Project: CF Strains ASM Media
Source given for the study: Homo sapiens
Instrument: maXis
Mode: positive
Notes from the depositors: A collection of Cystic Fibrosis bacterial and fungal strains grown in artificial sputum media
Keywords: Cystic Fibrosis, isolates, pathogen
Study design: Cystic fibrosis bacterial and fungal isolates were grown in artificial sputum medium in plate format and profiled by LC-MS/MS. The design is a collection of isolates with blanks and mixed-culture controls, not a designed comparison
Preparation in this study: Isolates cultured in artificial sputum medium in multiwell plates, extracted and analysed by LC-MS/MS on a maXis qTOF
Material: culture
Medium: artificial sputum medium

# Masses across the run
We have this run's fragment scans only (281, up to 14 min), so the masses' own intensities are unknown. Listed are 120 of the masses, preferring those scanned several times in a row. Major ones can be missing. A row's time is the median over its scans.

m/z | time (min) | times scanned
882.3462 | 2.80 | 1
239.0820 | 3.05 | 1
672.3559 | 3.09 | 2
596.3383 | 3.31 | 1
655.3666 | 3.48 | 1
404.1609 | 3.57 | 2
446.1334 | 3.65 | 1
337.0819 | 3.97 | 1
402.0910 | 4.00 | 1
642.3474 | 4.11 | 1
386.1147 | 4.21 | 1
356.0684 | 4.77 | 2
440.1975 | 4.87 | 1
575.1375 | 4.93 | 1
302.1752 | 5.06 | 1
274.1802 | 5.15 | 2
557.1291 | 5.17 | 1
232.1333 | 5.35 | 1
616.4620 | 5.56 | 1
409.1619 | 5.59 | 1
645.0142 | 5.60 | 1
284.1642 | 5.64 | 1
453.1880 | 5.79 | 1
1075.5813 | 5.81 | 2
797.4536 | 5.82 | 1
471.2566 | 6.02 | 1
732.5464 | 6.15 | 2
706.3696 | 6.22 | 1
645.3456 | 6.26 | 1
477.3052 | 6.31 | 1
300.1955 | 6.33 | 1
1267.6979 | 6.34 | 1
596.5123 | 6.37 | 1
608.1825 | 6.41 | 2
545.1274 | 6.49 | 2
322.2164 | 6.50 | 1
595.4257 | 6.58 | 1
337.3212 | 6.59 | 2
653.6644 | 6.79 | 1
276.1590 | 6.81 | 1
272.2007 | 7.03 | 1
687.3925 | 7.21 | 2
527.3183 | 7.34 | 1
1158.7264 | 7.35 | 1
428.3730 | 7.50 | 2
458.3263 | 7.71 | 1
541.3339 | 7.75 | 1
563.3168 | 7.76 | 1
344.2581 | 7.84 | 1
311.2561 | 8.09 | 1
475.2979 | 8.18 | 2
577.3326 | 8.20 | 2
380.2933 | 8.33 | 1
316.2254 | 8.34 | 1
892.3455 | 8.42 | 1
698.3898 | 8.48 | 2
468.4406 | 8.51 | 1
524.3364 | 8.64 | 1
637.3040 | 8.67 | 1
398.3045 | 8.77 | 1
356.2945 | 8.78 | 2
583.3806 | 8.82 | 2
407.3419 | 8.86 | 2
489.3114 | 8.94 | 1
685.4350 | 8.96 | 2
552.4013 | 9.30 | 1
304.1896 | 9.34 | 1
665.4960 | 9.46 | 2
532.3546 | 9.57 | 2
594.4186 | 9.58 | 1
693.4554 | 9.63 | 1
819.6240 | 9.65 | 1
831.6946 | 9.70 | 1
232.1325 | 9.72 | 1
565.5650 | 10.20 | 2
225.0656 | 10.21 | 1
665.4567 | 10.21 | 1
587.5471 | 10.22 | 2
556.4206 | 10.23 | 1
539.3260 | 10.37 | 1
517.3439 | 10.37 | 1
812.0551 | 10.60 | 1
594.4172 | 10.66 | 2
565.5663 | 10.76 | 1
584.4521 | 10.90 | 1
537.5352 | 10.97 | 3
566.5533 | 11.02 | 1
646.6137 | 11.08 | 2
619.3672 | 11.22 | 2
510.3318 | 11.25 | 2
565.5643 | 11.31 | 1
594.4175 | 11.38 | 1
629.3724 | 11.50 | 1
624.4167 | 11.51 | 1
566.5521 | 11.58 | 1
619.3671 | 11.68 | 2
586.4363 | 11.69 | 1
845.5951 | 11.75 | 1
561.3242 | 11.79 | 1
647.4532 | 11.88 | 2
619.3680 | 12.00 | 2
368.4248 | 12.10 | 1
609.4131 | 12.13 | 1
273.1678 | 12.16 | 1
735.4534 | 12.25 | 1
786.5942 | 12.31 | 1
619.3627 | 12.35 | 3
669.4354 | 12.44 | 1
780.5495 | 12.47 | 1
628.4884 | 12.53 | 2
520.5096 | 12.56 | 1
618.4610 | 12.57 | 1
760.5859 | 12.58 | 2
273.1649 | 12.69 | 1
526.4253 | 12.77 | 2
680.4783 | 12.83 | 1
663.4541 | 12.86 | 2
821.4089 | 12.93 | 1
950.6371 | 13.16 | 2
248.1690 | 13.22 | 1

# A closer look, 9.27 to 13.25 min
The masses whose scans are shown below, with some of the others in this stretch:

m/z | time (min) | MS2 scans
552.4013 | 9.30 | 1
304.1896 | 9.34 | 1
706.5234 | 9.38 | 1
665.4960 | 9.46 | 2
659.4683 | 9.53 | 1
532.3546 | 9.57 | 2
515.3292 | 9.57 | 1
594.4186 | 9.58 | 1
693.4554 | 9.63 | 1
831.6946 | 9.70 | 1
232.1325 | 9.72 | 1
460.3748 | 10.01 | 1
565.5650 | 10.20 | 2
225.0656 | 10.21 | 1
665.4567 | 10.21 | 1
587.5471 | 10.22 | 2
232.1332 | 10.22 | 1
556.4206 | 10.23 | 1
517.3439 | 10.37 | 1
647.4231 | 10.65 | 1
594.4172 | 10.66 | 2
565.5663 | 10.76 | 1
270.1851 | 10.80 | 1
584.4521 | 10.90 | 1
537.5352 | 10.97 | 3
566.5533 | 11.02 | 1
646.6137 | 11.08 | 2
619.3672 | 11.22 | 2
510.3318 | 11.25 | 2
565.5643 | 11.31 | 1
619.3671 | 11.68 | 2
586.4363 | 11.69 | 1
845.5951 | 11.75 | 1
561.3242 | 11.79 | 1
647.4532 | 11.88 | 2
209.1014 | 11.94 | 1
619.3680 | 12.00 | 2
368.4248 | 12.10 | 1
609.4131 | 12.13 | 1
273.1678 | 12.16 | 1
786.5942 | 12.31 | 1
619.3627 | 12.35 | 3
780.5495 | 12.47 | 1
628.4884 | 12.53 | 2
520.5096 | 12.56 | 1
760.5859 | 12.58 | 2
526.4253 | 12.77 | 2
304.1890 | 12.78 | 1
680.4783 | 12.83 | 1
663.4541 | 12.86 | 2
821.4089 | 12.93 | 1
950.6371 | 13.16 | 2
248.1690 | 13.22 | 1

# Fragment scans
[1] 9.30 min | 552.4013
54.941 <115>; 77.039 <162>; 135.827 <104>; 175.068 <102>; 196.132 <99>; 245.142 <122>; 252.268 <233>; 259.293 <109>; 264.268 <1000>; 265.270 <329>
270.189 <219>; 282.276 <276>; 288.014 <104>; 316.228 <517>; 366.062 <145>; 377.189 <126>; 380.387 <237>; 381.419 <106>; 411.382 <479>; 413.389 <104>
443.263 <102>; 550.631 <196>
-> Lipid: LPE 23:0 (C28H58NO7P, [M+H]+).
Assigned peaks: 77.039 C6H5+ | 252.268 C17H34N+ | 264.268 C18H34N+ | 380.387 C25H50NO+ | 411.382 C26H51O3+

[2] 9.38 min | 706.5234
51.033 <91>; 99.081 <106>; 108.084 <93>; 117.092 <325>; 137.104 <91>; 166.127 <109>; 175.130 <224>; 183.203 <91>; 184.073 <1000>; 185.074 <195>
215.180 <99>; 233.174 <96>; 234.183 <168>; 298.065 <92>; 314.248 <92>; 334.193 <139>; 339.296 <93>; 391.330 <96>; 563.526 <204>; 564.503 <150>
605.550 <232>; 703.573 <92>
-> Low-mass fragments fit 99.081 C6H11O+.

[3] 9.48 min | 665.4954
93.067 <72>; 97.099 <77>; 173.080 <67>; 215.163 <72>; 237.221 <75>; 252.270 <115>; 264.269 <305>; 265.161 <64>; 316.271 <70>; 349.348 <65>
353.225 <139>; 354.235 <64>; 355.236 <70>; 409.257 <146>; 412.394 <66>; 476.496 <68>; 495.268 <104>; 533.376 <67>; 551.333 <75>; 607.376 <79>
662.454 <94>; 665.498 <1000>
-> A weak lead: PE 30:0, C35H70NO8P, [M+H]+. What was isolated is the M+1 isotope of that ion.

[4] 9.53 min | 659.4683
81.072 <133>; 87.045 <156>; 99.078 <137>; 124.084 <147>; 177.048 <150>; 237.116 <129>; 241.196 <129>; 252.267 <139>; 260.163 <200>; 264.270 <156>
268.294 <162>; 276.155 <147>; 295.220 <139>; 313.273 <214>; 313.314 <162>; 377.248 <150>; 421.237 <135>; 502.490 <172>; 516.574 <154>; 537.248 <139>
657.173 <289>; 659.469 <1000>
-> Best ion formula, uncertain: C34H68NaO10+. Another ion of the same compound would help confirm this. Some main peaks are unassigned, so the spectrum may be mixed.

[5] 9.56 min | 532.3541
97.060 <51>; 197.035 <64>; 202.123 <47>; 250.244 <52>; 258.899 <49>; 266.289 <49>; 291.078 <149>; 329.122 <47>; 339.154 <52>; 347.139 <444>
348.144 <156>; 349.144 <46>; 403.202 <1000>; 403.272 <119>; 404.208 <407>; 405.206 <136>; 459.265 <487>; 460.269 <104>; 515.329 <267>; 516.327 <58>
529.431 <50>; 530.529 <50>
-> Best ion formula, uncertain: C33H46N3O3+. A better scan would help confirm this.
Assigned peaks: 202.123 C13H16NO+ | 347.139 C21H19N2O3+ | 403.202 C25H27N2O3+ | 403.272 C27H35N2O+ | 459.265 C29H35N2O3+ loss of C4H11N | 515.329 C33H43N2O3+ loss of NH3 | 516.327 C32H42N3O3+ loss of CH4

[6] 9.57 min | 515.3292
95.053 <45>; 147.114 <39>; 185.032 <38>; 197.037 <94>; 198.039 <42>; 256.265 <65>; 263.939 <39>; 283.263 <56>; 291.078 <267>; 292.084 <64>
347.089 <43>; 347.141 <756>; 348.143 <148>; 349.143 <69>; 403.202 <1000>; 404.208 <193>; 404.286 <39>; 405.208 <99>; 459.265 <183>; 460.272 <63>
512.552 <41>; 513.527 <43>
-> Likely formula C31H47O4P ([M+H]+, ion C31H48O4P+).
Assigned peaks: 291.078 C15H16O4P+ | 347.141 C19H24O4P+ | 403.202 C23H32O4P+ | 459.265 C27H40O4P+ loss of C4H8
Possible structures for C31H47O4P [M+H]+ (probability): 0.06 CC(=O)CP(=O)(Oc1ccc(C(C)(C)C)cc1C(C)(C)C)Oc1ccc(C(C)(C)C)cc1C(C)(C)C (in silico) | 0.06 CC(C)(C)c1cc2c(c(C(C)(C)C)c1)OP(=O)(O)Oc1c(cc(C(C)(C)C)cc1C(C)(C)C)CCC2 | 0.88 not listed

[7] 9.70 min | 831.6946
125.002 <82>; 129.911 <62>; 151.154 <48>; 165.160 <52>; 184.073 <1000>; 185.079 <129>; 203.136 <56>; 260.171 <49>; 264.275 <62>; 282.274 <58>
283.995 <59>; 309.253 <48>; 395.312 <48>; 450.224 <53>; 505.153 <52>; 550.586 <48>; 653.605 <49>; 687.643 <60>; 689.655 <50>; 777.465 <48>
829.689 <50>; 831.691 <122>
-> Best ion formula, uncertain: C47H96N2O7P+.
Assigned peaks: 184.073 C5H15NO4P+

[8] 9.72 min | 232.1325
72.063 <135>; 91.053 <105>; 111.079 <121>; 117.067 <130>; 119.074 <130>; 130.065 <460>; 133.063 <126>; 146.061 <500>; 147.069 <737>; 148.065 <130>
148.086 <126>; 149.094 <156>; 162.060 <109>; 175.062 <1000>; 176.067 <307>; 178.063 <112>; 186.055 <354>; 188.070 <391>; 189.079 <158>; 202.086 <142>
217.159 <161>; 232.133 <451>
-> Likely formula C14H17NO2 ([M+H]+, ion C14H18NO2+). Class: Quinolines and derivatives.
Assigned peaks: 91.053 C7H7+ | 130.065 C9H8N+ | 146.061 C9H8NO+ loss of C5H10O | 188.070 C11H10NO2+ loss of C3H8 | 202.086 C12H12NO2+ loss of C2H6 | 232.133 C14H18NO2+ (precursor)
Possible structures for C14H17NO2 [M+H]+ (probability): 0.11 3-hydroxy-2-pentyl-1H-quinolin-4-one, CCCCCc1nc2ccccc2c(O)c1O (in silico) | 0.89 not listed

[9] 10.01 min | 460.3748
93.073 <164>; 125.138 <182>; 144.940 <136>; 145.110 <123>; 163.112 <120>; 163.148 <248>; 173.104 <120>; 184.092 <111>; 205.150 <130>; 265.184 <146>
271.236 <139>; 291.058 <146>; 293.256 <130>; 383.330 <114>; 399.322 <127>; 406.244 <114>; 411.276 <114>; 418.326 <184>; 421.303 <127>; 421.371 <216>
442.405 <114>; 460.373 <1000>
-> Best ion formula, uncertain: C27H51NNaO3+. Another ion of the same compound would help confirm this.

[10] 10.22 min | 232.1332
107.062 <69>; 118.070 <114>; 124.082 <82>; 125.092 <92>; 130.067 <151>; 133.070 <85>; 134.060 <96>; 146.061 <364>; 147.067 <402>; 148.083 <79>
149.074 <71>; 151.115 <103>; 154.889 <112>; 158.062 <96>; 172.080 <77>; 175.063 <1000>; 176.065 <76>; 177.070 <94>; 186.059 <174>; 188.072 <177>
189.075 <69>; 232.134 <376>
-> Likely formula C14H17NO2 ([M+H]+, ion C14H18NO2+).
Assigned peaks: 134.060 C8H8NO+ loss of C6H10O | 146.061 C9H8NO+ loss of C5H10O | 188.072 C11H10NO2+ loss of C3H8 | 232.134 C14H18NO2+ (precursor)
Possible structures for C14H17NO2 [M+H]+ (probability): 0.11 3-hydroxy-2-pentyl-1H-quinolin-4-one, CCCCCc1nc2ccccc2c(O)c1O (in silico) | 0.04 4-hydroxy-3-pentyl-1H-quinolin-2-one, CCCCCc1c(O)c2ccccc2[nH]c1=O | 0.85 not listed

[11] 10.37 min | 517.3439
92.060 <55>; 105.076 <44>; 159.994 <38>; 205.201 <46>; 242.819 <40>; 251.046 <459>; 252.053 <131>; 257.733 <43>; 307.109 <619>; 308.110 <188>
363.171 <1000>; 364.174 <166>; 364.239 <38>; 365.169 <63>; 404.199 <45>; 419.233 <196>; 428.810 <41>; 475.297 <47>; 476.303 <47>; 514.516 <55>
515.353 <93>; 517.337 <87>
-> Likely formula C31H49O4P ([M+H]+, ion C31H50O4P+).
Assigned peaks: 251.046 C12H12O4P+ | 307.109 C16H20O4P+ | 363.171 C20H28O4P+ | 419.233 C24H36O4P+ loss of C7H14 | 475.297 C28H44O4P+ loss of C3H6
Possible structures for C31H49O4P [M+H]+ (probability): 0.14 CC(C)OP(=O)(Oc1ccc(C(C)(C)C)cc1C(C)(C)C)Oc1ccc(C(C)(C)C)cc1C(C)(C)C (in silico) | 0.06 CCCOP(=O)(Oc1ccc(C(C)(C)C)cc1C(C)(C)C)Oc1ccc(C(C)(C)C)cc1C(C)(C)C (in silico) | 0.80 not listed

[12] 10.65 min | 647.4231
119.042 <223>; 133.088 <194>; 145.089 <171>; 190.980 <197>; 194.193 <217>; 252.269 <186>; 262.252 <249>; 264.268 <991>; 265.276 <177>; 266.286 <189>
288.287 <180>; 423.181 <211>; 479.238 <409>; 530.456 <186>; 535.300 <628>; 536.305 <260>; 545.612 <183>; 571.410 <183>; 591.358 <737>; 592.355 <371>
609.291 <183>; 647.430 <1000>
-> Losses from the precursor: C4H8 to 591.358.

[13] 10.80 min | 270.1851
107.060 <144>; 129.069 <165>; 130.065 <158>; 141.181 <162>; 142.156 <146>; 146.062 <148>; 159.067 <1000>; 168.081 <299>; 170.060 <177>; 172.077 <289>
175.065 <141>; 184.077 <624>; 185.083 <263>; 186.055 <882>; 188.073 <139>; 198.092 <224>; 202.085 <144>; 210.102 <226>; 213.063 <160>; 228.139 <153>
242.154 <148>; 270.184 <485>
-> Losses from the precursor: C2H4 to 242.154, C3H6 to 228.139.

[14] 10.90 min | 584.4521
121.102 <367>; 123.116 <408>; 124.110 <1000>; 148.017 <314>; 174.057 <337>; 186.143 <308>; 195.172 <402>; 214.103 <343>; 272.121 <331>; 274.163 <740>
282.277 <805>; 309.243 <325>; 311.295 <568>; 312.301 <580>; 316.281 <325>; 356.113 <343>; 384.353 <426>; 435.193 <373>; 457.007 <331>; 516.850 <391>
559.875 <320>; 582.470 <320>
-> Low-mass fragments fit 121.102 C9H13+.

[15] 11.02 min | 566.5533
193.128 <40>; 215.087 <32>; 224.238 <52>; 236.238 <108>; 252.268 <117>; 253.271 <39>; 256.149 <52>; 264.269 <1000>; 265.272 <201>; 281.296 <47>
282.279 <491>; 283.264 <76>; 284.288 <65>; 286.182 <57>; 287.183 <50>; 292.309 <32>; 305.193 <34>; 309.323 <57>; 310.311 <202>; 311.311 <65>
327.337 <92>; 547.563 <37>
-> The fragments point to ceramide: Cer 18:1;O2/18:0, C36H71NO3, [M+H]+.
Assigned peaks: 224.238 C15H30N+ | 236.238 C16H30N+ | 252.268 C17H34N+ | 264.269 C18H34N+ | 282.279 C18H36NO+ | 283.264 C18H35O2+ | 310.311 C20H40NO+

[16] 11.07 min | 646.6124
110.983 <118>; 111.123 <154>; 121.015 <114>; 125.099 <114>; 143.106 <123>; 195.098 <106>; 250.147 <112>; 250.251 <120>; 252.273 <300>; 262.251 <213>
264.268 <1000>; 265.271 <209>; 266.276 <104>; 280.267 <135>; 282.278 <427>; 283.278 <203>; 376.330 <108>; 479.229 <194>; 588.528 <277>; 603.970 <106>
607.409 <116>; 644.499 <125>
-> Lipid: Cer 18:1;O2/24:2 (C42H79NO3, [M+H]+).
Assigned peaks: 143.106 C8H15O2+ | 250.251 C17H32N+ | 262.251 C18H32N+ | 264.268 C18H34N+ | 282.278 C18H36NO+

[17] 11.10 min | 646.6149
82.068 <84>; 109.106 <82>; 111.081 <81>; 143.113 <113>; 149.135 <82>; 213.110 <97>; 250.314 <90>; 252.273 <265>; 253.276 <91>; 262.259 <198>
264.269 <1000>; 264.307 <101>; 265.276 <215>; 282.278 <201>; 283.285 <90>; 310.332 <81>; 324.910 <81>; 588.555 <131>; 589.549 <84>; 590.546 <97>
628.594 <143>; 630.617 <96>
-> [M+H]+ of Cer 18:1;O2/24:2, C42H79NO3 (rule-based lipid annotation).
Assigned peaks: 111.081 C7H11O+ | 264.269 C18H34N+ | 282.278 C18H36NO+

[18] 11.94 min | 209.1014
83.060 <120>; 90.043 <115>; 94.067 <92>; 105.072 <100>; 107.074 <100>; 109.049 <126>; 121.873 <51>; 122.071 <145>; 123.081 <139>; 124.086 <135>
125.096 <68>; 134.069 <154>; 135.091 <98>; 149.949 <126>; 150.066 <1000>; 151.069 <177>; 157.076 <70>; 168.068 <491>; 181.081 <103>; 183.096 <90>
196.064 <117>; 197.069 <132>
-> Losses from the precursor: C2H5NO2 to 134.069. Low-mass fragments fit 83.060 C4H7N2+.

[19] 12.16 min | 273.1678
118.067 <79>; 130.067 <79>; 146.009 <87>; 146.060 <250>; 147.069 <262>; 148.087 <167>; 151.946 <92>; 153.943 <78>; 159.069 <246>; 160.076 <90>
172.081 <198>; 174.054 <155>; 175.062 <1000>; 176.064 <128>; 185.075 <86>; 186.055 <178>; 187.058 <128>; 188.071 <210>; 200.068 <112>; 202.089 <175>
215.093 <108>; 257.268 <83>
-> No confident match or formula.

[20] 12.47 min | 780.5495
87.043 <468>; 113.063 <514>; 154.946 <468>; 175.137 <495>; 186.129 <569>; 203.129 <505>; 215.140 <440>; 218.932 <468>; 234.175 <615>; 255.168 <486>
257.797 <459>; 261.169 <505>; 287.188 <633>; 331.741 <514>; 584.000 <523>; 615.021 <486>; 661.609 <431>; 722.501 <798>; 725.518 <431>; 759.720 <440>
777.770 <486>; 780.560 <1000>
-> Best ion formula, uncertain: C42H80NNaO8P+. A better scan would help confirm this.

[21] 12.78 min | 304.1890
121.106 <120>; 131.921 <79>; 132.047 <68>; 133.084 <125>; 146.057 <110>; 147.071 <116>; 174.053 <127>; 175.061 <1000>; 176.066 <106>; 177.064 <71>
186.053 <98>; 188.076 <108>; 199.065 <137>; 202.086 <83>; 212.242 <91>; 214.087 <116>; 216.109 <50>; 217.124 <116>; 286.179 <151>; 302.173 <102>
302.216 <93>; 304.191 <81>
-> Best ion formula, uncertain: C18H26NO3+. Some main peaks are unassigned, so the spectrum may be mixed.

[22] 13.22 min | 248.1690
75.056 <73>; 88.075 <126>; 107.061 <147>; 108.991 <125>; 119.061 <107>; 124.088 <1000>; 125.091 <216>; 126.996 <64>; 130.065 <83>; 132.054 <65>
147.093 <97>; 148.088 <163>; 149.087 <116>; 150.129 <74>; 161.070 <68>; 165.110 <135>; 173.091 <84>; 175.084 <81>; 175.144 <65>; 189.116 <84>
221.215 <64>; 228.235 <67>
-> Low-mass fragments fit 88.075 C4H10NO+.

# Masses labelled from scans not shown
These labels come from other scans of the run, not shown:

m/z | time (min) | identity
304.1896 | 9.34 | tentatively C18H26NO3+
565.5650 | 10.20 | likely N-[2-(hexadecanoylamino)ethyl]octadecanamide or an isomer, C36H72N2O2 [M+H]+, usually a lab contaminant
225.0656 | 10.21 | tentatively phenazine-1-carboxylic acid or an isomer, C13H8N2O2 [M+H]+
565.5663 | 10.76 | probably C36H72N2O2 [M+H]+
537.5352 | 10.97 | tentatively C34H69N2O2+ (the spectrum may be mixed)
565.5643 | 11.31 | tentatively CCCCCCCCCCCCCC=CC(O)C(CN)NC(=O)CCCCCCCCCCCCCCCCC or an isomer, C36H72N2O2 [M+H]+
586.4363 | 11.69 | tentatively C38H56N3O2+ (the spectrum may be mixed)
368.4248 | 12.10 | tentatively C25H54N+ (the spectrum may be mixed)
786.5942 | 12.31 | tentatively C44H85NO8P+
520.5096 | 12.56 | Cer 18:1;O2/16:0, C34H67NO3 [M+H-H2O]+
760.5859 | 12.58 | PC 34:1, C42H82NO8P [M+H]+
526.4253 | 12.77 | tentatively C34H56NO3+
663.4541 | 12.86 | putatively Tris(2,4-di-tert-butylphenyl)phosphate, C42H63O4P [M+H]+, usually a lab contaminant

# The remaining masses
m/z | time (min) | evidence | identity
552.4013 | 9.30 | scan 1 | LPE 23:0, C28H58NO7P [M+H]+
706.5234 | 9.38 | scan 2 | unlabelled
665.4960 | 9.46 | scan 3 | perhaps an isotope peak of C35H71NO8P+
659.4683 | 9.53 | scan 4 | tentatively C34H68NaO10+ (the spectrum may be mixed)
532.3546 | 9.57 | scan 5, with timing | tentatively C33H46N3O3+, though it may just be [M+NH4]+ of the molecule that gives 515.3292 (C31H47O4P)
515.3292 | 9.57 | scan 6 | probably C31H47O4P [M+H]+
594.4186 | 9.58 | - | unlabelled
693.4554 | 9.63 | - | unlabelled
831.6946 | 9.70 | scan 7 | tentatively C47H96N2O7P+
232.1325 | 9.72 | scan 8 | probably C14H17NO2 [M+H]+
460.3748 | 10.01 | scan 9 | tentatively C27H51NNaO3+
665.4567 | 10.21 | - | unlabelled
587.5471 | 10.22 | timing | probably [M+Na]+ of the molecule that gives 565.5650 (likely N-[2-(hexadecanoylamino)ethyl]octadecanamide or an isomer), usually a lab contaminant
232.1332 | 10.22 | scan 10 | probably C14H17NO2 [M+H]+
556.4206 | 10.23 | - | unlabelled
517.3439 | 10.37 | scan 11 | probably C31H49O4P [M+H]+
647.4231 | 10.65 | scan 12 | unlabelled
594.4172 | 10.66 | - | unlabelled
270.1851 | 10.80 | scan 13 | unlabelled
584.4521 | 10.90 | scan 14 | unlabelled
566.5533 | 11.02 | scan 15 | Cer 18:1;O2/18:0, C36H71NO3 [M+H]+
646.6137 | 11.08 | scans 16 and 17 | Cer 18:1;O2/24:2, C42H79NO3 [M+H]+
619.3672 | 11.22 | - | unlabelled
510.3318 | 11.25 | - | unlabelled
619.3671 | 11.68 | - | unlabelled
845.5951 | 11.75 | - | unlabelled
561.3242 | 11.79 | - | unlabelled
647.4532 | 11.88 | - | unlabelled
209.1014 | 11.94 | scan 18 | unlabelled
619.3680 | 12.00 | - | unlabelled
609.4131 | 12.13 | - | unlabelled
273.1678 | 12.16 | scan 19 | unlabelled
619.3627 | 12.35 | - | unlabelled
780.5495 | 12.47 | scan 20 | tentatively C42H80NNaO8P+
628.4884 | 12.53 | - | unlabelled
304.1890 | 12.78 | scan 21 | tentatively C18H26NO3+ (the spectrum may be mixed)
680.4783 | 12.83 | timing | probably [M+NH4]+ of the molecule that gives 663.4541 (putatively Tris(2,4-di-tert-butylphenyl)phosphate), usually a lab contaminant
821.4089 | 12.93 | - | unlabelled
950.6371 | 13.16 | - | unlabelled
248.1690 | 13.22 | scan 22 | unlabelled

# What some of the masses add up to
- At 10.20 min, 2 masses probably come from one molecule, likely N-[2-(hexadecanoylamino)ethyl]octadecanamide or an isomer (C36H72N2O2), usually a lab contaminant: 565.5650 [M+H]+ and 587.5471 [M+Na]+.
- At 12.86 min, 2 masses probably come from one molecule, putatively Tris(2,4-di-tert-butylphenyl)phosphate (C42H63O4P), usually a lab contaminant: 663.4541 [M+H]+ and 680.4783 [M+NH4]+.